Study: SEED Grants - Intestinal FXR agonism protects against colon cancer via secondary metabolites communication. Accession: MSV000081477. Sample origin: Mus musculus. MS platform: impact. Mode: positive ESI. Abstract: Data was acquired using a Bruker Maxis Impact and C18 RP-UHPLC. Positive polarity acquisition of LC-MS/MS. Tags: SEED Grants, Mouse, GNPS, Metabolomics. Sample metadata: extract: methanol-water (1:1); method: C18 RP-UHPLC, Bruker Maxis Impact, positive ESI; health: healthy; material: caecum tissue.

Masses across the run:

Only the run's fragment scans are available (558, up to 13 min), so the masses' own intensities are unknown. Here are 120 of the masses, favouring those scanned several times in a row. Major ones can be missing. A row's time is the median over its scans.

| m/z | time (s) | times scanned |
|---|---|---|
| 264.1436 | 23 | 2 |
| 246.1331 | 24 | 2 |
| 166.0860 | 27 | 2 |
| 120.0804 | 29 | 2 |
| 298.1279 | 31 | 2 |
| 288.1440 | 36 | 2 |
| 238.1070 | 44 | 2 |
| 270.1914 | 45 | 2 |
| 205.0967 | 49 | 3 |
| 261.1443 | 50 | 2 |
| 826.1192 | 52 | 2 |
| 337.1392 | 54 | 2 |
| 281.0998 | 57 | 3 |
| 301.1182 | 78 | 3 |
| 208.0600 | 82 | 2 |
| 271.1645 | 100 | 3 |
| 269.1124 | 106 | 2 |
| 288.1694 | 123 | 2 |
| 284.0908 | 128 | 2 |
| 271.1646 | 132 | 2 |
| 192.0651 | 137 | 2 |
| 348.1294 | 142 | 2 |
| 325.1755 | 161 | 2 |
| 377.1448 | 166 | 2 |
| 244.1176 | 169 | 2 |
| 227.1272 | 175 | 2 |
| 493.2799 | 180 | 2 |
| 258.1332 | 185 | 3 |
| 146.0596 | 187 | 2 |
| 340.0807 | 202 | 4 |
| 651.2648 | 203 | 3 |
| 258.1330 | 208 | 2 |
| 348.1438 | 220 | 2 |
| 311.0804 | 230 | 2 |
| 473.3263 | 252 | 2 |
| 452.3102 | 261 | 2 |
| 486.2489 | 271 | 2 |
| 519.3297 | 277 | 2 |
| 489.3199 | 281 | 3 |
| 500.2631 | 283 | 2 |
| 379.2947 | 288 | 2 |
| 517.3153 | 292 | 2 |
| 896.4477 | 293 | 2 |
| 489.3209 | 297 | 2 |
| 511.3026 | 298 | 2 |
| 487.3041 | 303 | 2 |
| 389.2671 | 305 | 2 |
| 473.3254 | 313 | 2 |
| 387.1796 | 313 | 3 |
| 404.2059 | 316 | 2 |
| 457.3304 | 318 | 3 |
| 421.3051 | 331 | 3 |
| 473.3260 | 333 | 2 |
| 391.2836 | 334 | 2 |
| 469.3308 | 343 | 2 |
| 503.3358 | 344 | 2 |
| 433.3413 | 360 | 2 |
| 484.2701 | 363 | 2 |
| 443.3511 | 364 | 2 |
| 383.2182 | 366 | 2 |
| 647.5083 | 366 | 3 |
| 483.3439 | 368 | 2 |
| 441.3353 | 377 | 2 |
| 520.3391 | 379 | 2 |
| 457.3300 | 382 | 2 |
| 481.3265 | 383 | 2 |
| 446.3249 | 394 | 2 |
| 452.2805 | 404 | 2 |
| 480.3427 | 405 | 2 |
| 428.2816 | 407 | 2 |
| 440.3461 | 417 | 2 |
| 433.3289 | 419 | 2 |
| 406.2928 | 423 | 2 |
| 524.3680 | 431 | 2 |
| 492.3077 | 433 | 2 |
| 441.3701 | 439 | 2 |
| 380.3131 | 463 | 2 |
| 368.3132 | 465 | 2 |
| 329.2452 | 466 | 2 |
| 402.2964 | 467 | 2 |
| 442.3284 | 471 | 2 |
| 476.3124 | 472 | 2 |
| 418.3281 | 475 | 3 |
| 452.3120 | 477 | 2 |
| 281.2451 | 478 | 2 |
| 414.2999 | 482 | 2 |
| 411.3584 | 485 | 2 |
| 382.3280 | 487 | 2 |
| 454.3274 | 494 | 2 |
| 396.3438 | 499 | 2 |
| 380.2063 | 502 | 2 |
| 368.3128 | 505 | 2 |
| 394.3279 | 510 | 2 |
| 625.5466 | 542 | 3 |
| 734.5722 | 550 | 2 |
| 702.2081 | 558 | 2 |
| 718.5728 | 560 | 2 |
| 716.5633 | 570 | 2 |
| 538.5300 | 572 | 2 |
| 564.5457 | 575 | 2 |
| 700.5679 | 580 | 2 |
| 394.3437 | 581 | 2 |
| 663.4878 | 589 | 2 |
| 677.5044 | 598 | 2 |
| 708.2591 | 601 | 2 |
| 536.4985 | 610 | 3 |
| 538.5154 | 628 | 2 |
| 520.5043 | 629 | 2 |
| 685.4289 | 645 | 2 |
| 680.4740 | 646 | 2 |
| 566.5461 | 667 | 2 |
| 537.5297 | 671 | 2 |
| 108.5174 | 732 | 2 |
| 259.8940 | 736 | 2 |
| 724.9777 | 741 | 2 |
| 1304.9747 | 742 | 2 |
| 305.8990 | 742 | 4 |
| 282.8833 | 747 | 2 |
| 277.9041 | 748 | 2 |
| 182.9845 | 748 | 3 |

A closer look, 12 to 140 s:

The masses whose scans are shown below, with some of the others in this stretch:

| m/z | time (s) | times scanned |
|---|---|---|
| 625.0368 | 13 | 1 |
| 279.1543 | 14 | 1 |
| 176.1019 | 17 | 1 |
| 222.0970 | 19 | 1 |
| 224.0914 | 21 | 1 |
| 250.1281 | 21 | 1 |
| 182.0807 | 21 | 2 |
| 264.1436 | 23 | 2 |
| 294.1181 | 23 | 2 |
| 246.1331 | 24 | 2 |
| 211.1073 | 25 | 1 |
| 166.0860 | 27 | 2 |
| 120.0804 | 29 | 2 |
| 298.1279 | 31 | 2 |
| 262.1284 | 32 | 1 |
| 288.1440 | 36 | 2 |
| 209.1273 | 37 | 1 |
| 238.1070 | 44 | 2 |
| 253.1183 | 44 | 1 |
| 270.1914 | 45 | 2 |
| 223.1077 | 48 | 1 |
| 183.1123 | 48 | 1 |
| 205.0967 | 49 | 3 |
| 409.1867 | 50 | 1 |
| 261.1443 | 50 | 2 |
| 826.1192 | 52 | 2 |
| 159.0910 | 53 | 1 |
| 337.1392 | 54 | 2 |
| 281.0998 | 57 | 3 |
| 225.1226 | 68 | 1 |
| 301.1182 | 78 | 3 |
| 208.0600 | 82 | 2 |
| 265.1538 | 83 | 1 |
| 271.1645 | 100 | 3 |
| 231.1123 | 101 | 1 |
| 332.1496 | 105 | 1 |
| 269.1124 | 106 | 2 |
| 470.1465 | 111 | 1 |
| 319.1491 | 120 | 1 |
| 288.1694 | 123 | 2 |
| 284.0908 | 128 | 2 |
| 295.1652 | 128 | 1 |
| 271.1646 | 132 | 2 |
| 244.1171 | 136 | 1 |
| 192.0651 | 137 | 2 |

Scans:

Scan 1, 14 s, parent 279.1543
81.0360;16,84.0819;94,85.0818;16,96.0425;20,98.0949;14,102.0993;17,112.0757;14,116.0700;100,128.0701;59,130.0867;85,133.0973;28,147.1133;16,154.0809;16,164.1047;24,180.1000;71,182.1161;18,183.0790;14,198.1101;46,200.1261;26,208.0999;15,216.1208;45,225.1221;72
C11H23N2O6+; most likely C11H22N2O6 as [M+H]+. No structure assigned. Estimated probability 0.93. Class: Carboxylic acids and derivatives.
Peak assignments: m/z 84.0819 C5H10N+ (C6H13NO6 lost); m/z 96.0425 C5H6NO+; m/z 98.0949 C6H12N+ (C5H11NO6 lost); m/z 112.0757 C6H10NO+ (C5H13NO5 lost); m/z 116.0700 C5H10NO2+ (C6H13NO4 lost); m/z 128.0701 C6H10NO2+ (C5H13NO4 lost); m/z 130.0867 C6H12NO2+ (C5H11NO4 lost); m/z 133.0973 C5H13N2O2+ (C6H10O4 lost); m/z 147.1133 C6H15N2O2+ (C5H8O4 lost); m/z 164.1047 C10H14NO+; m/z 180.1000 C10H14NO2+; m/z 182.1161 C10H16NO2+; m/z 198.1101 C10H16NO3+; m/z 200.1261 C10H18NO3+ (CH5NO3 lost); m/z 216.1208 C10H18NO4+ (CH5NO2 lost); m/z 225.1221 C11H17N2O3+ (3 H2O lost)
Structure candidates for C11H22N2O6 [M+H]+, most likely first: NC(CCCCNCC(=O)C(O)C(O)CO)C(=O)O (0.33); NC(CCCCNCC1(O)OCC(O)C1O)C(=O)O (0.26); not listed (0.41)

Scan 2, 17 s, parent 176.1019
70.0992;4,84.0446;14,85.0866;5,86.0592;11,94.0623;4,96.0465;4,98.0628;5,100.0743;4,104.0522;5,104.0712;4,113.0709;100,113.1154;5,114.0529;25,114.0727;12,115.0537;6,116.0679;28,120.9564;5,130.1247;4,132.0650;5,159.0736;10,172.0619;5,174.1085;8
Likely Citrulline, NC(=O)NCCCC(N)C(=O)O (C6H13N3O3, [M+H]+). Estimated probability 0.77. Class: Carboxylic acids and derivatives.
Peak assignments: m/z 84.0446 C4H6NO+ (C2H8N2O2 lost); m/z 86.0592 C4H8NO+ (C2H6N2O2 lost); m/z 100.0743 C5H10NO+ (CH4N2O2 lost); m/z 104.0712 C4H10NO2+ (C2H4N2O lost); m/z 113.0709 C5H9N2O+ (CH5NO2 lost); m/z 114.0529 C5H8NO2+ (CH6N2O lost); m/z 132.0650 C5H10NO3+ (CH4N2 lost); m/z 159.0736 C6H11N2O3+ (NH3 lost)
Structure candidates for C6H13N3O3 [M+H]+, most likely first: Citrulline, NC(=O)NCCCC(N)C(=O)O (0.77); not listed (0.23)

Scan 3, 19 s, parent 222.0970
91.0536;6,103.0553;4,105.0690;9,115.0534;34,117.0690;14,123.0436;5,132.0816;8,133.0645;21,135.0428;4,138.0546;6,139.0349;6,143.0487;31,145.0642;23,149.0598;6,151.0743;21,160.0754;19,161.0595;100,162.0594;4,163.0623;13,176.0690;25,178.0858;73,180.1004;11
Composition C8H16NO6+; not identified further. A better scan would help confirm this. Some main peaks are unassigned, so the spectrum may be mixed.

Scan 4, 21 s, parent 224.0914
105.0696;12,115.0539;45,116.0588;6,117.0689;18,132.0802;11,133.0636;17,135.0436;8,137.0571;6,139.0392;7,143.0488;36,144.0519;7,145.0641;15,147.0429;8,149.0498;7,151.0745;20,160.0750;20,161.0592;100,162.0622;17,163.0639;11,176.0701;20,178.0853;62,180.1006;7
C11H14NO4+; most likely C11H13NO4 as [M+H]+. No structure assigned. Estimated probability 0.98.
Peak assignments: m/z 105.0696 C8H9+ (C3H5NO4 lost); m/z 115.0539 C9H7+ (C2H7NO4 lost); m/z 117.0689 C9H9+ (C2H5NO4 lost); m/z 132.0802 C9H10N+ (C2H4O4 lost); m/z 133.0636 C9H9O+ (C2H5NO3 lost); m/z 135.0436 C8H7O2+ (C3H7NO2 lost); m/z 137.0571 C8H9O2+ (C3H5NO2 lost); m/z 139.0392 C7H7O3+ (C4H7NO lost); m/z 143.0488 C10H7O+; m/z 145.0641 C10H9O+ (CH5NO3 lost); m/z 147.0429 C9H7O2+ (C2H7NO2 lost); m/z 151.0745 C9H11O2+ (C2H3NO2 lost); m/z 160.0750 C10H10NO+ (CH2O2 + H2O lost); m/z 161.0592 C10H9O2+ (CH5NO2 lost); m/z 176.0701 C10H10NO2+ (CH4O2 lost); m/z 178.0853 C10H12NO2+ (CH2O2 lost); m/z 180.1006 C10H14NO2+ (CO2 lost)
Structure candidates for C11H13NO4 [M+H]+, most likely first: CC1(C(=O)O)NCCc2cc(O)c(O)cc21 (0.33); CC1NC(C(=O)O)Cc2cc(O)c(O)cc21 (0.17); not listed (0.50)

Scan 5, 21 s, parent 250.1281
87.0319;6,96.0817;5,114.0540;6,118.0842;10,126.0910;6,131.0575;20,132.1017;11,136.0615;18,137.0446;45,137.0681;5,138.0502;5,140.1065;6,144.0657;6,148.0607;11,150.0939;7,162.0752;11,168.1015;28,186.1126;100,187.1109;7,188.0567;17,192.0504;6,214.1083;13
Tentative composition C10H20NO6+. Estimated probability 0.69.
Peak assignments: m/z 96.0817 C6H10N+ (C4H10O6 lost); m/z 114.0540 C5H8NO2+ (C5H12O4 lost); m/z 118.0842 C5H12NO2+ (C5H8O4 lost); m/z 126.0910 C7H12NO+ (C3H8O5 lost); m/z 132.1017 C6H14NO2+ (C4H6O4 lost); m/z 137.0446 C4H9O5+ (C6H11NO lost); m/z 140.1065 C8H14NO+ (C2H6O5 lost); m/z 144.0657 C6H10NO3+ (C4H10O3 lost); m/z 148.0607 C5H10NO4+ (C5H10O2 lost); m/z 162.0752 C6H12NO4+ (C4H8O2 lost); m/z 168.1015 C9H14NO2+; m/z 186.1126 C9H16NO3+ (CH2O2 + H2O lost); m/z 192.0504 C6H10NO6+ (C4H10 lost); m/z 214.1083 C10H16NO4+ (2 H2O lost)
Structure candidates for C10H19NO6 [M+H]+, most likely first: CC(C)C(NCC(=O)C(O)C(O)CO)C(=O)O (0.41); not listed (0.59)

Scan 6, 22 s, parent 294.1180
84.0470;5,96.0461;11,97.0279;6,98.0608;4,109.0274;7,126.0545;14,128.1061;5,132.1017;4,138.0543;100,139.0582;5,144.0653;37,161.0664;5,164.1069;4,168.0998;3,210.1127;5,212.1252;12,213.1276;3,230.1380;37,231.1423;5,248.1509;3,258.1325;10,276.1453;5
Likely N-Acetylmuramic Acid, CC(=O)NC1C(O)OC(CO)C(O)C1OC(C)C(=O)O or a close isomer (C11H19NO8, [M+H]+). Estimated probability 0.71.
Peak assignments: m/z 97.0279 C5H5O2+ (C6H15NO6 lost); m/z 98.0608 C5H8NO+ (C6H12O7 lost); m/z 109.0274 C6H5O2+; m/z 126.0545 C6H8NO2+ (C5H12O6 lost); m/z 128.1061 C7H14NO+ (C4H6O7 lost); m/z 138.0543 C7H8NO2+; m/z 144.0653 C6H10NO3+ (C5H10O5 lost); m/z 164.1069 C10H14NO+

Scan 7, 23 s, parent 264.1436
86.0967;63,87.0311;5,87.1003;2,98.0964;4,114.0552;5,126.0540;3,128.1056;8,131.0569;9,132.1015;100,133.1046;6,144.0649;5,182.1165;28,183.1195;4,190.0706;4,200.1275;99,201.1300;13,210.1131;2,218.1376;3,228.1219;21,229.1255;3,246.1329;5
C11H22NO6+; most likely C11H21NO6 as [M+H]+. No structure assigned. Estimated probability 0.96. Class: Carboxylic acids and derivatives.
Peak assignments: m/z 86.0967 C5H12N+ (C6H10O6 lost); m/z 98.0964 C6H12N+ (C5H10O6 lost); m/z 114.0552 C5H8NO2+ (C6H14O4 lost); m/z 128.1056 C7H14NO+ (C4H8O5 lost); m/z 132.1015 C6H14NO2+ (C5H8O4 lost); m/z 144.0649 C6H10NO3+ (C5H12O3 lost); m/z 182.1165 C10H16NO2+; m/z 200.1275 C10H18NO3+ (CH2O2 + H2O lost); m/z 228.1219 C11H18NO4+ (2 H2O lost); m/z 246.1329 C11H20NO5+ (H2O lost)
Structure candidates for C11H21NO6 [M+H]+, most likely first: CC(C)CC(NCC(=O)C(O)C(O)CO)C(=O)O (0.19); CC(C)CC(NCC1(O)OCC(O)C1O)C(=O)O (in silico) (0.16); not listed (0.65)

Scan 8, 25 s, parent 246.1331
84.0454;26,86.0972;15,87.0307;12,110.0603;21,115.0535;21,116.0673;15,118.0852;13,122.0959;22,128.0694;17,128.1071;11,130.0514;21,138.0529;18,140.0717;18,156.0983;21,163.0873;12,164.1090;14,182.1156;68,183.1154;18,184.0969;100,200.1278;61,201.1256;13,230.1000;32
Tentative composition C11H20NO5+. Estimated probability 0.79.
Peak assignments: m/z 84.0454 C4H6NO+ (C7H14O4 lost); m/z 86.0972 C5H12N+ (C6H8O5 lost); m/z 110.0603 C6H8NO+ (C5H12O4 lost); m/z 115.0535 C9H7+; m/z 118.0852 C5H12NO2+ (C6H8O3 lost); m/z 122.0959 C8H12N+ (C3H8O5 lost); m/z 128.0694 C6H10NO2+ (C5H10O3 lost); m/z 128.1071 C7H14NO+ (C4H6O4 lost); m/z 182.1156 C10H16NO2+ (CH2O2 + H2O lost); m/z 184.0969 C9H14NO3+ (C2H6O2 lost); m/z 200.1278 C10H18NO3+ (CH2O2 lost); m/z 230.1000 C10H16NO5+ (CH4 lost)

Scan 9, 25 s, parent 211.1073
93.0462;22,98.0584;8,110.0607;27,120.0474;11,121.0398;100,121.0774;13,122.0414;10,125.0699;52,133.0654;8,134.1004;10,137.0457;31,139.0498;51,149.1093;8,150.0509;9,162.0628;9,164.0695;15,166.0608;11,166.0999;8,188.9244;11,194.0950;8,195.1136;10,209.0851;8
C10H15N2O3+; most likely C10H14N2O3 as [M+H]+. No structure assigned. A better scan would help confirm this. Estimated probability 0.89.
Peak assignments: m/z 98.0584 C5H8NO+ (C5H7NO2 lost); m/z 110.0607 C6H8NO+ (C4H7NO2 lost); m/z 121.0398 C6H5N2O+ (C4H10O2 lost); m/z 125.0699 C6H9N2O+ (C4H6O2 lost); m/z 133.0654 C9H9O+ (CH6N2O2 lost); m/z 139.0498 C6H7N2O2+ (C4H8O lost); m/z 164.0695 C9H10NO2+ (CH5NO lost)
Structure candidates for C10H14N2O3 [M+H]+, most likely first: COCCCOC(=O)C=Cc1cnc[nH]1 (in silico) (0.09); CC(O)C(C)OC(=O)C=Cc1cnc[nH]1 (in silico) (0.03); not listed (0.88)

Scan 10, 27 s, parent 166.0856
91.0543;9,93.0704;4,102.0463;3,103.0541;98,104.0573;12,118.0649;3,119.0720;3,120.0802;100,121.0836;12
Level 2: Phenylalanine | C9H11NO2 | [M+H]+ | NC(Cc1ccccc1)C(=O)O Isomers are not excluded. (Organic acids and derivatives > Carboxylic acids and derivatives).
Peak assignments: m/z 91.0543 C7H7+ benzyl/tropylium; m/z 93.0704 C7H9+ (C2H3NO2 lost); m/z 103.0541 C8H7+ (CH5NO2 lost); m/z 120.0802 C8H10N+ phenylalanine immonium

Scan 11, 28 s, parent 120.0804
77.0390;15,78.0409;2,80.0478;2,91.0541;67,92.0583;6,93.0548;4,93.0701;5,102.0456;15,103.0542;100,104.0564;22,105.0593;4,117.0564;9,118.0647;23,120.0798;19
Composition C8H10N+; not identified further. Estimated probability 1.00.
Peak assignments: m/z 77.0390 C6H5+ (C2H5N lost); m/z 91.0541 C7H7+ (CH3N lost); m/z 93.0701 C7H9+ (HCN lost); m/z 103.0542 C8H7+ (NH3 lost); m/z 120.0798 C8H10N+ precursor

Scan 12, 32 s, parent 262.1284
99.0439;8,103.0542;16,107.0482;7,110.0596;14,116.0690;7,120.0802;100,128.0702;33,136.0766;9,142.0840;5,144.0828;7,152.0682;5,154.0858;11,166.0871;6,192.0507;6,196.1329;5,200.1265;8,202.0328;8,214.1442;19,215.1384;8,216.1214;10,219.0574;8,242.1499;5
Tentative composition C11H20NO6+. A better scan would help confirm this. Estimated probability 0.88.
Peak assignments: m/z 99.0439 C5H7O2+ (C6H13NO4 lost); m/z 103.0542 C8H7+; m/z 107.0482 C7H7O+; m/z 110.0596 C6H8NO+ (C5H12O5 lost); m/z 116.0690 C5H10NO2+ (C6H10O4 lost); m/z 120.0802 C8H10N+; m/z 128.0702 C6H10NO2+ (C5H10O4 lost); m/z 136.0766 C8H10NO+; m/z 142.0840 C7H12NO2+ (C4H8O4 lost); m/z 152.0682 C8H10NO2+; m/z 154.0858 C8H12NO2+ (C3H8O4 lost); m/z 192.0507 C6H10NO6+ (C5H10 lost); m/z 200.1265 C10H18NO3+ (CH2O3 lost); m/z 216.1214 C10H18NO4+ (CH2O2 lost)
Structure candidates, most likely first: COC1OC(C)C(NC(=O)C(O)CCO)C(O)C1O as [M+H-H2O]+ (0.13); COC1OC(C)C(OC(C)=O)C(NC(C)=O)C1O as [M+H]+ (0.03); not listed (0.84)

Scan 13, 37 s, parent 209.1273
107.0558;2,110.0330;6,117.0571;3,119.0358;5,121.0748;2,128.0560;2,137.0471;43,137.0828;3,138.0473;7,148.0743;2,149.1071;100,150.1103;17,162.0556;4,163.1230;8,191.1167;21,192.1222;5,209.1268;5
Tentative composition C11H17N2O2+. Estimated probability 0.76.
Peak assignments: m/z 149.1071 C9H13N2+ (C2H4O2 lost); m/z 163.1230 C10H15N2+ (CH2O2 lost); m/z 191.1167 C11H15N2O+ (H2O lost); m/z 209.1268 C11H17N2O2+ precursor

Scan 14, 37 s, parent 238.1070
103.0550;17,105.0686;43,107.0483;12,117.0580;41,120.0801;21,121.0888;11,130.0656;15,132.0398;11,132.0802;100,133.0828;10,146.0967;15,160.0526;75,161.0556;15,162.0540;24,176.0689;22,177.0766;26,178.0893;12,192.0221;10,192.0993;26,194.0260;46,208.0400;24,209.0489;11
C12H16NO4+; most likely C12H15NO4 as [M+H]+. No structure assigned. Estimated probability 0.76.
Peak assignments: m/z 103.0550 C8H7+ (C4H9NO4 lost); m/z 105.0686 C8H9+ (C4H7NO4 lost); m/z 107.0483 C7H7O+ (C5H9NO3 lost); m/z 120.0801 C8H10N+ (C4H6O4 lost); m/z 130.0656 C9H8N+ (C3H8O4 lost); m/z 132.0802 C9H10N+ (C3H6O4 lost); m/z 146.0967 C10H12N+ (C2H4O4 lost); m/z 162.0540 C9H8NO2+ (C3H8O2 lost); m/z 176.0689 C10H10NO2+ (C2H6O2 lost); m/z 192.0993 C11H14NO2+ (CH2O2 lost)

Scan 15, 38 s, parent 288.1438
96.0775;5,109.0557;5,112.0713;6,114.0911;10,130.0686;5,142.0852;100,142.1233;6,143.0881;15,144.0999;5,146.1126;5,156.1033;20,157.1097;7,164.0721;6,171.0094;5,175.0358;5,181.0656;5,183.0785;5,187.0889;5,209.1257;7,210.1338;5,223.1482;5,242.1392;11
Tentative composition C13H22NO6+. A better scan would help confirm this. Estimated probability 0.75.
Peak assignments: m/z 114.0911 C6H12NO+ (C7H10O5 lost); m/z 142.0852 C7H12NO2+ (C6H10O4 lost); m/z 142.1233 C8H16NO+ (C5H6O5 lost); m/z 144.0999 C7H14NO2+ (C6H8O4 lost); m/z 175.0358 C10H7O3+; m/z 242.1392 C12H20NO4+ (CH2O2 lost)

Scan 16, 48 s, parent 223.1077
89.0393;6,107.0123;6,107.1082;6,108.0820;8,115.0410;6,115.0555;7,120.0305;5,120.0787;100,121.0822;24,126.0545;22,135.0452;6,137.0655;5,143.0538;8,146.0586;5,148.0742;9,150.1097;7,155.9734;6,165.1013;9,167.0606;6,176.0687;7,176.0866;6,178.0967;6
Tentative composition C11H15N2O3+. Estimated probability 0.54.
Peak assignments: m/z 89.0393 C7H5+ (C4H10N2O3 lost); m/z 120.0787 C8H10N+ (C3H5NO3 lost); m/z 126.0545 C6H8NO2+ (C5H7NO lost); m/z 146.0586 C9H8NO+ (C2H7NO2 lost); m/z 148.0742 C9H10NO+ (C2H5NO2 lost); m/z 165.1013 C9H13N2O+ (C2H2O2 lost); m/z 176.0687 C10H10NO2+ (CH5NO lost)

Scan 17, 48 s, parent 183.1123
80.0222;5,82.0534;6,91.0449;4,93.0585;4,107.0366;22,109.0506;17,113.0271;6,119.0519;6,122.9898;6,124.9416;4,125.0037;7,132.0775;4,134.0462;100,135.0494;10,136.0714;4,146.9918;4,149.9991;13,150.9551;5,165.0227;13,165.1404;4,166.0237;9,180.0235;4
Formula candidates: C9H15N2O2+, score 0.16.

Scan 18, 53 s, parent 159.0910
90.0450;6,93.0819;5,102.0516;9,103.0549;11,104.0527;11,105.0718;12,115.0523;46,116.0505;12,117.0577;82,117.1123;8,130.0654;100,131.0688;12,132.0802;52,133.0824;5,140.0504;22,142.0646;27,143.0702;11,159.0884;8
C10H11N2+; most likely C10H10N2 as [M+H]+. No structure assigned. Estimated probability 0.93. Class: Indoles and derivatives.
Peak assignments: m/z 103.0549 C8H7+ (C2H4N2 lost); m/z 115.0523 C9H7+ (CH4N2 lost); m/z 116.0505 C8H6N+ (C2H5N lost); m/z 130.0654 C9H8N+ (CH3N lost); m/z 132.0802 C9H10N+ (HCN lost); m/z 142.0646 C10H8N+ (NH3 lost)
Structure candidates for C10H10N2 [M+H]+, most likely first: 1,2,3,4-tetrahydropyrrolo[2,3-b]indole, c1ccc2c3c([nH]c2c1)NCC3 (0.39); 3-(aziridin-2-yl)-1H-indole, c1ccc2c(C3CN3)c[nH]c2c1 (0.10); 2-(1H-indol-3-yl)ethanimine, N=CCc1c[nH]c2ccccc12 (0.06); not listed (0.45)

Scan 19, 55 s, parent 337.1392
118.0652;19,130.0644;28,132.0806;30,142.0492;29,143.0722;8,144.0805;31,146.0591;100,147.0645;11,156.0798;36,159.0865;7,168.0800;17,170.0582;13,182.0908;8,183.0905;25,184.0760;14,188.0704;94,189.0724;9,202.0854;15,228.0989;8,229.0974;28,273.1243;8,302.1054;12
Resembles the [M+H]+ spectrum of 1-beta-D-Glucopyranosyl-L-tryptophan (NC(Cc1cn(C2OC(CO)C(O)C(O)C2O)c2ccccc12)C(=O)O, m/z 367.1500); the precursor differs by -CH2O. Likely C16H20N2O6, observed as [M+H]+. Treat the relationship as a lead only.
Peak assignments: m/z 118.0652 C8H8N+; m/z 130.0644 C9H8N+; m/z 132.0806 C9H10N+; m/z 142.0492 C6H8NO3+ (C10H13NO3 lost); m/z 144.0805 C10H10N+ (C6H11NO6 lost); m/z 146.0591 C9H8NO+ (C7H13NO5 lost); m/z 156.0798 C11H10N+ (C5H11NO6 lost); m/z 168.0800 C12H10N+ (C4H11NO6 lost); m/z 170.0582 C11H8NO+ (C5H13NO5 lost); m/z 183.0905 C12H11N2+ (C4H10O6 lost); m/z 184.0760 C12H10NO+ (C4H11NO5 lost); m/z 188.0704 C11H10NO2+ (C5H11NO4 lost); m/z 202.0854 C12H12NO2+ (C4H9NO4 lost); m/z 228.0989 C14H14NO2+ (C2H7NO4 lost); m/z 229.0974 C13H13N2O2+ (C3H8O4 lost); m/z 273.1243 C15H17N2O3+ (CH2O2 + H2O lost)

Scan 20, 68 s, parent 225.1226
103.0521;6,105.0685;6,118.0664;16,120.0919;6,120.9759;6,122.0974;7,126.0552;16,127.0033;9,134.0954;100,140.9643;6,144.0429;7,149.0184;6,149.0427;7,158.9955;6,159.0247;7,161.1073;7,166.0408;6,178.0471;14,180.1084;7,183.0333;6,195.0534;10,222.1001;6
Tentative composition C11H17N2O3+. Estimated probability 0.52.
Peak assignments: m/z 103.0521 C8H7+ (C3H10N2O3 lost); m/z 105.0685 C8H9+ (C3H8N2O3 lost); m/z 122.0974 C8H12N+ (C3H5NO3 lost); m/z 126.0552 C6H8NO2+ (C5H9NO lost); m/z 134.0954 C9H12N+ (C2H5NO3 lost); m/z 144.0429 C9H6NO+; m/z 161.1073 C10H13N2+ (CH2O2 + H2O lost)

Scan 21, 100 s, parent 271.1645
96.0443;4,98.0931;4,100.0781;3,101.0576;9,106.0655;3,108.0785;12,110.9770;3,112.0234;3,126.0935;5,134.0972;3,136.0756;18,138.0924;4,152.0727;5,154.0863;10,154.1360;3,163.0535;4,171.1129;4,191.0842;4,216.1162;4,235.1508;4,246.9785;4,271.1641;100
Tentative composition C13H23N2O4+. A better scan would help confirm this.

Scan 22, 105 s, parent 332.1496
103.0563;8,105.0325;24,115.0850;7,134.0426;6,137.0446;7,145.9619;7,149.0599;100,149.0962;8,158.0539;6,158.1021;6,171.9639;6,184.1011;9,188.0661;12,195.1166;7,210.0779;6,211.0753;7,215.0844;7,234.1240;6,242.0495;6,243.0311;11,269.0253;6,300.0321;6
Tentative composition C18H22NO5+. A better scan would help confirm this. Estimated probability 0.78.
Peak assignments: m/z 105.0325 C7H5O+; m/z 134.0426 C4H8NO4+ (C14H14O lost); m/z 137.0446 C4H9O5+ (C14H13N lost); m/z 149.0599 C9H9O2+ (C9H13NO3 lost); m/z 149.0962 C10H13O+ (C8H9NO4 lost); m/z 195.1166 C15H15+ (C3H7NO5 lost); m/z 211.0753 C14H11O2+ (C4H11NO3 lost); m/z 215.0844 C17H11+

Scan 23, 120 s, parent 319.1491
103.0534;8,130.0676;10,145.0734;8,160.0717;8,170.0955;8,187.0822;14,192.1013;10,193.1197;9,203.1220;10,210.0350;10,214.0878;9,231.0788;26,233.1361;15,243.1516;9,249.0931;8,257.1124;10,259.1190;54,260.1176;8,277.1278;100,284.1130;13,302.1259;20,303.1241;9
Tentative composition C14H19N6O3+. A better scan would help confirm this. Estimated probability 0.72.
Peak assignments: m/z 103.0534 C8H7+; m/z 145.0734 C9H9N2+ (C5H10N4O3 lost); m/z 160.0717 C5H10N3O3+ (C9H9N3 lost); m/z 187.0822 C6H11N4O3+ (C8H8N2 lost); m/z 192.1013 C11H14NO2+ (C3H5N5O lost); m/z 203.1220 C6H15N6O2+ (C8H4O lost); m/z 257.1124 C12H13N6O+ (C2H6O2 lost); m/z 259.1190 C13H15N4O2+ (CH4N2O lost); m/z 277.1278 C13H17N4O3+ (CH2N2 lost); m/z 284.1130 C14H14N5O2+ (H2O + NH3 lost); m/z 302.1259 C14H16N5O3+ (NH3 lost)

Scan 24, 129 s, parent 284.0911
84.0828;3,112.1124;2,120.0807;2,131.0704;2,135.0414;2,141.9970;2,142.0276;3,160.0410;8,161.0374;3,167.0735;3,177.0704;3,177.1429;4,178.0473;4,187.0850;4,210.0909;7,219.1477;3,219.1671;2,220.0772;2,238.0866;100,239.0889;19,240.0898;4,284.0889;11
C16H14NO4+; most likely C16H13NO4 as [M+H]+. No structure assigned. Estimated probability 0.87.
Peak assignments: m/z 210.0909 C14H12NO+ (C2H2O3 lost); m/z 238.0866 C15H12NO2+ (CH2O2 lost); m/z 284.0889 C16H14NO4+ precursor

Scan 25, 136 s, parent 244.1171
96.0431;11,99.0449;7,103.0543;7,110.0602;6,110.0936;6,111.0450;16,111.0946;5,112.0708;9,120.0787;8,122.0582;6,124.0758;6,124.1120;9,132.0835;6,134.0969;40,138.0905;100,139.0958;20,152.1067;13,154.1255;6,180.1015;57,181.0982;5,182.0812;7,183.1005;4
C11H18NO5+; most likely C11H17NO5 as [M+H]+. No structure assigned. Estimated probability 0.85.
Peak assignments: m/z 96.0431 C5H6NO+ (C6H12O4 lost); m/z 99.0449 C5H7O2+ (C6H11NO3 lost); m/z 103.0543 C8H7+; m/z 110.0602 C6H8NO+ (C5H10O4 lost); m/z 111.0450 C6H7O2+ (C5H11NO3 lost); m/z 120.0787 C8H10N+ (C3H8O5 lost); m/z 122.0582 C7H8NO+ (C4H10O4 lost); m/z 124.0758 C7H10NO+ (C4H8O4 lost); m/z 124.1120 C8H14N+ (C3H4O5 lost); m/z 134.0969 C9H12N+ (C2H6O5 lost); m/z 138.0905 C8H12NO+ (C3H6O4 lost); m/z 152.1067 C9H14NO+ (C2H4O4 lost); m/z 180.1015 C10H14NO2+ (CH2O2 + H2O lost); m/z 182.0812 C9H12NO3+ (C2H6O2 lost); m/z 183.1005 C10H15O3+ (CH3NO2 lost)

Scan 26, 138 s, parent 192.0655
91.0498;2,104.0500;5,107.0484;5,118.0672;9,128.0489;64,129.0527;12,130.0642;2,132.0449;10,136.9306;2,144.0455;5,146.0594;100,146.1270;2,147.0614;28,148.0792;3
[M+H]+ of C10H9NO3. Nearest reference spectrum (2-oxo-2,3-dihydro-1H-indol-3-yl)acetic acid, O=C(O)CC1C(O)=Nc2ccccc21; the fit is partial, so an isomer is as likely. Could also be 2-oxo-1,2,3,4-tetrahydroquinoline-4-carboxylic acid (O=C1CC(C(=O)O)c2ccccc2N1).
Peak assignments: m/z 104.0500 C7H6N+ (C3H4O3 lost); m/z 128.0489 C9H6N+ (CH2O2 + H2O lost); m/z 132.0449 C8H6NO+ (C2H4O2 lost); m/z 146.0594 C9H8NO+ (CH2O2 lost)

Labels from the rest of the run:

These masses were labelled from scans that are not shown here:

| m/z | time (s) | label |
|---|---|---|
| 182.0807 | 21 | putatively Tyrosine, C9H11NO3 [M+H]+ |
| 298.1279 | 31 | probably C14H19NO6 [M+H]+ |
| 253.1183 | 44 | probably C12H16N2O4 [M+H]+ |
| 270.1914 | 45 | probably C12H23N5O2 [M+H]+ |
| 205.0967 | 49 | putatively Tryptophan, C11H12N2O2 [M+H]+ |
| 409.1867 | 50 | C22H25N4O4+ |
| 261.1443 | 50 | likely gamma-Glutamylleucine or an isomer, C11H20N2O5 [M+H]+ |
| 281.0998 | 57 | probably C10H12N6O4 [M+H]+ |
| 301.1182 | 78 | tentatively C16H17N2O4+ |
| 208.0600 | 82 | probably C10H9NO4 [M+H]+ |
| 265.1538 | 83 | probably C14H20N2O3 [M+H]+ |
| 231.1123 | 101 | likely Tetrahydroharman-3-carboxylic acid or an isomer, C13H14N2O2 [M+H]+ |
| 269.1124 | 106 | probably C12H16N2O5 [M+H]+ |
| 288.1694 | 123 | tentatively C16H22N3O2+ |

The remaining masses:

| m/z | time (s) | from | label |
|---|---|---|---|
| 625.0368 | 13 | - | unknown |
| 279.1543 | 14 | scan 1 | probably C11H22N2O6 [M+H]+ |
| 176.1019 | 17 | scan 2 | likely Citrulline, C6H13N3O3 [M+H]+ |
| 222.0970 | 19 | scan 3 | probably C8H16NO6+ (the spectrum may be mixed) |
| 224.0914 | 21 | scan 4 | probably C11H13NO4 [M+H]+ |
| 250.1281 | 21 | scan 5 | tentatively C10H20NO6+ |
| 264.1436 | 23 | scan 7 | probably C11H21NO6 [M+H]+ |
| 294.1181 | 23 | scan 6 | likely N-Acetylmuramic Acid or an isomer, C11H19NO8 [M+H]+ |
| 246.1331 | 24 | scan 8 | tentatively C11H20NO5+ |
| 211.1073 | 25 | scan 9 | probably C10H14N2O3 [M+H]+ |
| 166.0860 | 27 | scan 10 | putatively Phenylalanine, C9H11NO2 [M+H]+ |
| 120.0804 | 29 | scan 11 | C8H10N+ |
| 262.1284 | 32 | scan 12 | tentatively C11H20NO6+ |
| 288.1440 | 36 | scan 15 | tentatively C13H22NO6+ |
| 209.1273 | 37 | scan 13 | tentatively C11H17N2O2+ |
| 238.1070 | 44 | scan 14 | probably C12H15NO4 [M+H]+ |
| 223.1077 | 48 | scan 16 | tentatively C11H15N2O3+ |
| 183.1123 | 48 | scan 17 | unknown |
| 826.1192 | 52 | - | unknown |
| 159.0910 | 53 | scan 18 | probably C10H10N2 [M+H]+ |
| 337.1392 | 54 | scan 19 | probably C16H20N2O6 [M+H]+ |
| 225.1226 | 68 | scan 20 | tentatively C11H17N2O3+ |
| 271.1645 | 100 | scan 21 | tentatively C13H23N2O4+ |
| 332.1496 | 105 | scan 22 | tentatively C18H22NO5+ |
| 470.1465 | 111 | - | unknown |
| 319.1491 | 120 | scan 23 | tentatively C14H19N6O3+ |
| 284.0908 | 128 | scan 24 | probably C16H13NO4 [M+H]+ |
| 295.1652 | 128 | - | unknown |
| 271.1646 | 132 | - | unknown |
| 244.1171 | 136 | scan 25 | probably C11H17NO5 [M+H]+ |
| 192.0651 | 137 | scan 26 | tentatively (2-oxo-2,3-dihydro-1H-indol-3-yl)acetic acid or an isomer, C10H9NO3 [M+H]+ |